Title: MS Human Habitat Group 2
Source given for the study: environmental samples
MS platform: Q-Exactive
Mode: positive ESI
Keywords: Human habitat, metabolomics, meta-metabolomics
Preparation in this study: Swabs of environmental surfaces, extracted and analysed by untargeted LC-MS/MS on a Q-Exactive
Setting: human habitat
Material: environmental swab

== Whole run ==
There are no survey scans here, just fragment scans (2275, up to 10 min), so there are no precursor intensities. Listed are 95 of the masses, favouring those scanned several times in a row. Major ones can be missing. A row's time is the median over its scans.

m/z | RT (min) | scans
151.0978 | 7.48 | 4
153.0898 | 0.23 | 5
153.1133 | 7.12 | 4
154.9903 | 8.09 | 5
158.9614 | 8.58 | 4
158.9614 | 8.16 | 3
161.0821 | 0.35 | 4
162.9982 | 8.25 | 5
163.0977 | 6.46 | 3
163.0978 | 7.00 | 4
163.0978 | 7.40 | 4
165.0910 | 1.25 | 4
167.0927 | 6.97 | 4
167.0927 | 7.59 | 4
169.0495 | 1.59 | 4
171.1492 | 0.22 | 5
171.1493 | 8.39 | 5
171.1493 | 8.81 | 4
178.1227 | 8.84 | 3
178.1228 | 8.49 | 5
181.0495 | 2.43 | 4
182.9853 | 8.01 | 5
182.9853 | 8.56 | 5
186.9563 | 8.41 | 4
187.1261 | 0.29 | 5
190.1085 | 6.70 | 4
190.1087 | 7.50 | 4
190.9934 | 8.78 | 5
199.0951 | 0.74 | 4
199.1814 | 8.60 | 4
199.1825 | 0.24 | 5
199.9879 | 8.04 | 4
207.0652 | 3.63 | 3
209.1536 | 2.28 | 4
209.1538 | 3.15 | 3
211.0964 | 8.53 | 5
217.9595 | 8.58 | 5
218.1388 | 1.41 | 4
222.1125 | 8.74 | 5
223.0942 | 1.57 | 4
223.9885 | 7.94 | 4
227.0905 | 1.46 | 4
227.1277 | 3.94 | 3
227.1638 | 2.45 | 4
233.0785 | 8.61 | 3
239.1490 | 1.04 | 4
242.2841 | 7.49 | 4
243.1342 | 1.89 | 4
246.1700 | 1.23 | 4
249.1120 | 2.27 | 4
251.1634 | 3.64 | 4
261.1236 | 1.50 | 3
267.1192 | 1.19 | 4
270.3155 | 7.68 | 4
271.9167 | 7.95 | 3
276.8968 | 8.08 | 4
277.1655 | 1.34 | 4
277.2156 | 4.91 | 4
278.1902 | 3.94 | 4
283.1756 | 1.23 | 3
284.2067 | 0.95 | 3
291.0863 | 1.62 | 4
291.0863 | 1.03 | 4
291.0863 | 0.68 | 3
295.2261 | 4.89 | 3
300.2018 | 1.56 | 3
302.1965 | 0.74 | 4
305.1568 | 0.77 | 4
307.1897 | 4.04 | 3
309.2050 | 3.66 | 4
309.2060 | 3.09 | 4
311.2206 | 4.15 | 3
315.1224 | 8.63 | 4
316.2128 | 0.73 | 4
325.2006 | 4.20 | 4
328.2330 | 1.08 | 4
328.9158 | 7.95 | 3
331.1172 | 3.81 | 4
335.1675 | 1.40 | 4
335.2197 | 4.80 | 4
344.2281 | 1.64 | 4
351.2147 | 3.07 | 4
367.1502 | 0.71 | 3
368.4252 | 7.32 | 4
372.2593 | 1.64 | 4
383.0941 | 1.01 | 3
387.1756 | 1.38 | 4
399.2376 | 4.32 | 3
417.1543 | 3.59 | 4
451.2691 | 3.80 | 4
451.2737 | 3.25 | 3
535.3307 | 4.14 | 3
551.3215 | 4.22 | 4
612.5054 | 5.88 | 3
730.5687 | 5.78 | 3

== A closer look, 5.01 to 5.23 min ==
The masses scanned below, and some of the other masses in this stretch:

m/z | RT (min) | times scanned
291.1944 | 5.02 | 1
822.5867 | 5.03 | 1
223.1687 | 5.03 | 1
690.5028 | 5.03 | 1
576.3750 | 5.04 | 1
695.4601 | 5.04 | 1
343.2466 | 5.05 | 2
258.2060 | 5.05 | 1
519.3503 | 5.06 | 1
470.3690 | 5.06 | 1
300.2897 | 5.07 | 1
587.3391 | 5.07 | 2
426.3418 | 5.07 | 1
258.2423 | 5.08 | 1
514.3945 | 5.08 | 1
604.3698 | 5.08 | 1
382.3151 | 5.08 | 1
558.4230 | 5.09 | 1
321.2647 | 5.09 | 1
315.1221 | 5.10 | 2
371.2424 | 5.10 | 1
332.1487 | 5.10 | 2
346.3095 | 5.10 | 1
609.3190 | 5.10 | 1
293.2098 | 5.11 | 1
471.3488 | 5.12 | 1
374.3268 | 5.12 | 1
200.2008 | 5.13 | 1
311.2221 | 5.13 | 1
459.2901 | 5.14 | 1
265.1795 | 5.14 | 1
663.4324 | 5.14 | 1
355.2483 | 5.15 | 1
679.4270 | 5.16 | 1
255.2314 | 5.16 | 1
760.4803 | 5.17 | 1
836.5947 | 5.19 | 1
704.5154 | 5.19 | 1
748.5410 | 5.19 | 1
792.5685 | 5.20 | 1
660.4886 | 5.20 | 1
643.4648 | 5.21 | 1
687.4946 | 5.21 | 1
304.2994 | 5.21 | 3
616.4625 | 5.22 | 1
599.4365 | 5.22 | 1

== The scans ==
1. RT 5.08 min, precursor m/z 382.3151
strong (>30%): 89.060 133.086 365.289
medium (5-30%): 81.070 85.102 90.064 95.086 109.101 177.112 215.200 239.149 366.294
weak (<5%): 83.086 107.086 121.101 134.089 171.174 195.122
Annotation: Assigned product ions: 365.289 C19H41O6+, 239.149 C10H23O6+, 177.112 C8H17O4+, 133.086 C6H13O3+, 89.060 C4H9O2+, 85.102 C6H13+. [M+NH4]+ of C19H40O6; a weak lead is 3,6,9,12,15-Pentaoxatetracosan-1-ol, CCCCCCCCCOCCOCCOCCOCCOCCO or something close to it. Confidence 0.51.
Candidates for C19H40O6 [M+NH4]+, with the chance of each:
- 3,6,9,12,15-Pentaoxatetracosan-1-ol, CCCCCCCCCOCCOCCOCCOCCOCCO, p=0.32
- something else, p=0.68

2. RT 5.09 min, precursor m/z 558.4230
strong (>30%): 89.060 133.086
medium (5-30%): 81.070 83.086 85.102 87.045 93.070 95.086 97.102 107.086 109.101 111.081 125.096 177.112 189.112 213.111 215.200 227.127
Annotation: [M+NH4]+ of C27H56O10; best candidate, uncertain: CCCCCCCCCOCCOCCOCCOCCOCCOCCOCCOCCOCCO. A better scan would help confirm this. Confidence 0.56.
Candidates for C27H56O10 [M+NH4]+, with the chance of each:
- CCCCCCCCCOCCOCCOCCOCCOCCOCCOCCOCCOCCO, p=0.56
- something else, p=0.44

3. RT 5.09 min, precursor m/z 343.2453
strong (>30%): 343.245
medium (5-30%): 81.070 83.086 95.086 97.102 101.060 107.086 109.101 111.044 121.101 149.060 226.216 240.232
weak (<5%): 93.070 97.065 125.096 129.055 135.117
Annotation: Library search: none. No confident formula. Low-mass fragments fit 109.101 C8H13+, 97.102 C7H13+, 95.086 C7H11+, 83.086 C6H11+, 81.070 C6H9+.

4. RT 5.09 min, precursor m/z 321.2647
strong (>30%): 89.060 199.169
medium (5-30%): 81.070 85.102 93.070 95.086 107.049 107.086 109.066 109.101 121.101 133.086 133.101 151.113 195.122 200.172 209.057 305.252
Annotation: Likely formula C17H36O5 ([M+H]+, ion C17H37O5+). A better scan would help confirm this. Confidence 0.84.
Candidates for C17H36O5 [M+H]+, with the chance of each:
- 2-[2-[2-(2-nonoxyethoxy)ethoxy]ethoxy]ethanol, CCCCCCCCCOCCOCCOCCOCCO, p=0.40
- 2-[2-[2-[2-(7-methyloctoxy)ethoxy]ethoxy]ethoxy]ethanol, CC(C)CCCCCCOCCOCCOCCOCCO, p=0.03
- 2-[2-[2-[2-(2-methyloctoxy)ethoxy]ethoxy]ethoxy]ethanol, CCCCCCC(C)COCCOCCOCCOCCO, p=0.03
- 2-[2-[2-[2-(3-methyloctoxy)ethoxy]ethoxy]ethoxy]ethanol, CCCCCC(C)CCOCCOCCOCCOCCO, p=0.03
- 2-[2-[2-[2-(6-methyloctoxy)ethoxy]ethoxy]ethoxy]ethanol, CCC(C)CCCCCOCCOCCOCCOCCO, p=0.03
- something else, p=0.48

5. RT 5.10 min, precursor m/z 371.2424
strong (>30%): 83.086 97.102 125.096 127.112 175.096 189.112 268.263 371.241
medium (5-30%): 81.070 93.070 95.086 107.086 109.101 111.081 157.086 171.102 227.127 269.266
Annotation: Fragment formulas: 189.112 C9H17O4+, 127.112 C8H15O+, 97.102 C7H13+, 83.086 C6H11+. Likely formula C20H34O6 ([M+H]+, ion C20H35O6+). Confidence 0.81.

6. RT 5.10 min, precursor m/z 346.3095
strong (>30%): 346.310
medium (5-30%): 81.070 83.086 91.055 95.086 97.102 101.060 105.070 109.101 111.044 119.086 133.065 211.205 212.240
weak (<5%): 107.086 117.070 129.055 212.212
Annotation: Peaks explained: 211.205 C14H27O+, 133.065 C9H9O+, 91.055 C7H7+. Best ion formula, uncertain: C23H40NO+. Confidence 0.89.

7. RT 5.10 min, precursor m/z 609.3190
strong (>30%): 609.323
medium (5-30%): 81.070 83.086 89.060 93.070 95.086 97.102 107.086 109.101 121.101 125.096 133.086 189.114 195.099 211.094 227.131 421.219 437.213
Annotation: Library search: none. No confident formula. Low-mass fragments fit 109.101 C8H13+, 107.086 C8H11+, 97.102 C7H13+, 95.086 C7H11+, 89.060 C4H9O2+. Possible markers: 89.060 (polyethylene glycol unit).

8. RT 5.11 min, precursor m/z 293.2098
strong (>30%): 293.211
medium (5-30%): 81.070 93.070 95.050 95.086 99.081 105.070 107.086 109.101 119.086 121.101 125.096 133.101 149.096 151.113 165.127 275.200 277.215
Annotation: Ion formula C18H29O3+; adduct and structure open. Confidence 1.00. Class: Fatty Acyls.

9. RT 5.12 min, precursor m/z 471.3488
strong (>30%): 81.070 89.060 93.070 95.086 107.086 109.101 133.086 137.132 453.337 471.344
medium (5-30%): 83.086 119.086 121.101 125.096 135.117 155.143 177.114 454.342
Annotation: Peaks explained: 137.132 C10H17+, 95.086 C7H11+. Likely formula C30H46O4 ([M+H]+, ion C30H47O4+). Confidence 0.88.

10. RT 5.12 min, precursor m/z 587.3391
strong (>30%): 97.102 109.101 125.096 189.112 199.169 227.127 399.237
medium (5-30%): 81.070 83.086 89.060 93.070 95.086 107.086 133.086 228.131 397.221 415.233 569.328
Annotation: Best ion formula, uncertain: C30H51O11+. Another ion of the same compound would help confirm this. Confidence 0.75.

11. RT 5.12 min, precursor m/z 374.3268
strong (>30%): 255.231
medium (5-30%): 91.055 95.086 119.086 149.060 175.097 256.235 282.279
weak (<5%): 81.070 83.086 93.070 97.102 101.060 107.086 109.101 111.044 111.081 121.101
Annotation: Assigned ions: 282.279 C18H36NO+, 255.231 C16H31O2+, 175.097 C8H15O4+, 119.086 C9H11+, 95.086 C7H11+, 91.055 C7H7+. [M]+ of C21H44NO4; a weak lead is bis(2-hydroxyethyl)-methyl-(2-tetradecanoyloxyethyl)azanium, CCCCCCCCCCCCCC(=O)OCC[N+](C)(CCO)CCO or something close to it. Confidence 0.66.

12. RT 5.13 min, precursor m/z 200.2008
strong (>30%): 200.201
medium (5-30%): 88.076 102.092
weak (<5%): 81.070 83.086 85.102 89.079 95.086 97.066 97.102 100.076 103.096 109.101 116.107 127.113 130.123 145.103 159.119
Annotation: Assigned product ions: 116.107 C6H14NO+, 102.092 C5H12NO+, 88.076 C4H10NO+, 83.086 C6H11+. Likely Dodecanamide, CCCCCCCCCCCC(N)=O or a close isomer (C12H25NO, [M+H]+). Confidence 0.74.

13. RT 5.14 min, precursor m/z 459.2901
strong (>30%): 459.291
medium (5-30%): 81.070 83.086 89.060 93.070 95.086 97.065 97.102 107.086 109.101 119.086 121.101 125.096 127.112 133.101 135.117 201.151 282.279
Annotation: Likely formula C22H44O8 ([M+Na]+, ion C22H44NaO8+). Another ion of the same compound would help confirm this. Confidence 0.74.

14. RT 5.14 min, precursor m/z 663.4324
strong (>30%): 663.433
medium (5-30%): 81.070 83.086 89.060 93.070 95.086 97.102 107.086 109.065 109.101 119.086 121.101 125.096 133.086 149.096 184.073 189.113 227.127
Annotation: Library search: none. Formula candidates: C34H63O12+ 0.52. If right, neutral C34H62O12, [M+H]+. If C34H63O12+: assigned ions: 107.086 C8H11+, 89.060 C4H9O2+.

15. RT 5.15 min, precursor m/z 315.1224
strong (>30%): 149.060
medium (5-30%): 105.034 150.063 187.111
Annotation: Assigned product ions: 187.111 C13H15O+, 149.060 C9H9O2+, 105.034 C7H5O+. Likely Diethylene glycol dibenzoate, O=C(OCCOCCOC(=O)c1ccccc1)c1ccccc1 or a close isomer (C18H18O5, [M+H]+). Confidence 0.89.
Candidates for C18H18O5 [M+H]+, with the chance of each:
- Diethylene glycol dibenzoate, O=C(OCCOCCOC(=O)c1ccccc1)c1ccccc1, p=0.42
- something else, p=0.58

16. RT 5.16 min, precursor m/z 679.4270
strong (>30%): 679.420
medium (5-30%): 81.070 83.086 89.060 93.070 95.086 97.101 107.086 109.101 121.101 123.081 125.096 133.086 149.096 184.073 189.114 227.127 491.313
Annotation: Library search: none. No confident formula. Low-mass fragments fit 109.101 C8H13+, 107.086 C8H11+, 95.086 C7H11+, 89.060 C4H9O2+, 81.070 C6H9+. Possible markers: 89.060 (polyethylene glycol unit).

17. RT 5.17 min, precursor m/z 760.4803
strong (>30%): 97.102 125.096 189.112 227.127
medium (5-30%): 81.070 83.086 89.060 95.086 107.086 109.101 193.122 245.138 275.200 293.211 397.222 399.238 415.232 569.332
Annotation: Best ion formula, uncertain: C39H70NO13+. A better scan would help confirm this. Confidence 0.58.

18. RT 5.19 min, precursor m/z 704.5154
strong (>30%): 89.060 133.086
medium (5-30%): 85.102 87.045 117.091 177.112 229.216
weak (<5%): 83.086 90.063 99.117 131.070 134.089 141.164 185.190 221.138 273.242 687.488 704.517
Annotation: Assigned ions: 177.112 C8H17O4+, 133.086 C6H13O3+, 89.060 C4H9O2+, 85.102 C6H13+. [M+NH4]+ of C34H70O13; a weak lead is CCCCCCCCCCOCCOCCOCCOCCOCCOCCOCCOCCOCCOCCOCCOCCO or something close to it. Confidence 0.54.

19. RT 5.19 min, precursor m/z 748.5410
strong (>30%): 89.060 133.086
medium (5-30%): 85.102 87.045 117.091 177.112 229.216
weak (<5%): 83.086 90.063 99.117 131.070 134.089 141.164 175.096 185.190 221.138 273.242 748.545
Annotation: Assigned ions: 177.112 C8H17O4+, 133.086 C6H13O3+, 89.060 C4H9O2+, 85.102 C6H13+. [M+NH4]+ of C36H74O14; a weak lead is CCCCCCCCCCOCCOCCOCCOCCOCCOCCOCCOCCOCCOCCOCCOCCOCCO or something close to it. Confidence 0.58.

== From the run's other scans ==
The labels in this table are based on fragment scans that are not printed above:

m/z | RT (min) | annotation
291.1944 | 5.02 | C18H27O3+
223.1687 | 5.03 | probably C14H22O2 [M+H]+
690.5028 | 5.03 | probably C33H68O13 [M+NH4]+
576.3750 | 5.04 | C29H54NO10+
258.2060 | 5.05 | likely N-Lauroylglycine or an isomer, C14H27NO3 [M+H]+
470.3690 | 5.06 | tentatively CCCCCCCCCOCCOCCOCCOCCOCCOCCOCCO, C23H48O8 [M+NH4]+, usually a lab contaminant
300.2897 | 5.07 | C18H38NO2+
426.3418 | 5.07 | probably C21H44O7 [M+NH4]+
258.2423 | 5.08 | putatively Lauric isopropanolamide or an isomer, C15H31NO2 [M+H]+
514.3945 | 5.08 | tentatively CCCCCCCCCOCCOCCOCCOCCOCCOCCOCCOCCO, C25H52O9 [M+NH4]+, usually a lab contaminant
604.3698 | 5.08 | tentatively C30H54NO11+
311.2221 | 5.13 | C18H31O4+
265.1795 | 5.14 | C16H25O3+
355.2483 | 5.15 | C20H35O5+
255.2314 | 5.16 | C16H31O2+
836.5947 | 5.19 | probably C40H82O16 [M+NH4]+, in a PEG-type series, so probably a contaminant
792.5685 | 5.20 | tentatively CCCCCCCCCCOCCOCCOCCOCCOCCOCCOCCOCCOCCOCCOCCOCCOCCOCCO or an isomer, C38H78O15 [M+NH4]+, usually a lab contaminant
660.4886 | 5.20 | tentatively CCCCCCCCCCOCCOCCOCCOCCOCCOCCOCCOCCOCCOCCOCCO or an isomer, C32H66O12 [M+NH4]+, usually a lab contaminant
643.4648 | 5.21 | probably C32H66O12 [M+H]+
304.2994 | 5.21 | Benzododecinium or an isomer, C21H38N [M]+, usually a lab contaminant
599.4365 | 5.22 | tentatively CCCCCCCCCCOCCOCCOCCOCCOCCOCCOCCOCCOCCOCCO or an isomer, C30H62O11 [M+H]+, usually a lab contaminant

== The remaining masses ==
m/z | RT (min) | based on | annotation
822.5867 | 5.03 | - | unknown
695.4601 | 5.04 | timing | probably [M+Na]+ of the molecule that gives 690.5028 (C33H68O13)
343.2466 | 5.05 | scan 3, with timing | probably [M+Na]+ of the molecule that gives 321.2647 (C17H36O5)
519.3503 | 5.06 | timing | probably [M+Na]+ of the molecule that gives 514.3945 (tentatively CCCCCCCCCOCCOCCOCCOCCOCCOCCOCCOCCO), usually a lab contaminant
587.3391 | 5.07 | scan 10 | tentatively C30H51O11+
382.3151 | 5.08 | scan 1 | tentatively 3,6,9,12,15-Pentaoxatetracosan-1-ol or an isomer, C19H40O6 [M+NH4]+, usually a lab contaminant
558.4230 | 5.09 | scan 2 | tentatively CCCCCCCCCOCCOCCOCCOCCOCCOCCOCCOCCOCCO, C27H56O10 [M+NH4]+, usually a lab contaminant
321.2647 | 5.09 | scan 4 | probably C17H36O5 [M+H]+
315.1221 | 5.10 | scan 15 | likely Diethylene glycol dibenzoate or an isomer, C18H18O5 [M+H]+, usually a lab contaminant
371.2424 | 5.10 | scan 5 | probably C20H34O6 [M+H]+
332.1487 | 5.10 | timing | probably [M+NH4]+ of the molecule that gives 315.1221 (likely Diethylene glycol dibenzoate or an isomer), usually a lab contaminant
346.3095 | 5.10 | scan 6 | tentatively C23H40NO+
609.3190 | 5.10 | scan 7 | unknown
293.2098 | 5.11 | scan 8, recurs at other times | C18H29O3+ (perhaps background, or a peak's tail)
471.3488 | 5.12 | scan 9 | probably C30H46O4 [M+H]+
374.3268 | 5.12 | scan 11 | tentatively bis(2-hydroxyethyl)-methyl-(2-tetradecanoyloxyethyl)azanium or an isomer, C21H44NO4 [M]+, usually a lab contaminant
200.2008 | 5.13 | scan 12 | likely Dodecanamide or an isomer, C12H25NO [M+H]+, usually a lab contaminant
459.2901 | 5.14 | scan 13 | probably C22H44O8 [M+Na]+
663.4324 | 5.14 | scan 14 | unknown
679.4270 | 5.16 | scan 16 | unknown
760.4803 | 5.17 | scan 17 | tentatively C39H70NO13+
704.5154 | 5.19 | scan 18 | tentatively CCCCCCCCCCOCCOCCOCCOCCOCCOCCOCCOCCOCCOCCOCCOCCO or an isomer, C34H70O13 [M+NH4]+, usually a lab contaminant
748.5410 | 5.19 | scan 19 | tentatively CCCCCCCCCCOCCOCCOCCOCCOCCOCCOCCOCCOCCOCCOCCOCCOCCO or an isomer, C36H74O14 [M+NH4]+, usually a lab contaminant
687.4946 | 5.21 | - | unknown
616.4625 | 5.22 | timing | probably [M+NH4]+ of the molecule that gives 599.4365 (tentatively CCCCCCCCCCOCCOCCOCCOCCOCCOCCOCCOCCOCCOCCO or an isomer), usually a lab contaminant

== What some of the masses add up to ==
- At 5.03 min, 2 masses probably come from one molecule, C33H68O13: 690.5028 [M+NH4]+ and 695.4601 [M+Na]+.
- At 5.08 min, 2 masses probably come from one molecule, tentatively CCCCCCCCCOCCOCCOCCOCCOCCOCCOCCOCCO (C25H52O9), usually a lab contaminant: 514.3945 [M+NH4]+ and 519.3503 [M+Na]+.
- At 5.09 min, 2 masses probably come from one molecule, C17H36O5: 321.2647 [M+H]+ and 343.2466 [M+Na]+.
- At 5.10 min, 2 masses probably come from one molecule, likely Diethylene glycol dibenzoate or an isomer (C18H18O5), usually a lab contaminant: 315.1221 [M+H]+ and 332.1487 [M+NH4]+.
- At 5.22 min, 2 masses probably come from one molecule, tentatively CCCCCCCCCCOCCOCCOCCOCCOCCOCCOCCOCCOCCOCCO or an isomer (C30H62O11), usually a lab contaminant: 599.4365 [M+H]+ and 616.4625 [M+NH4]+.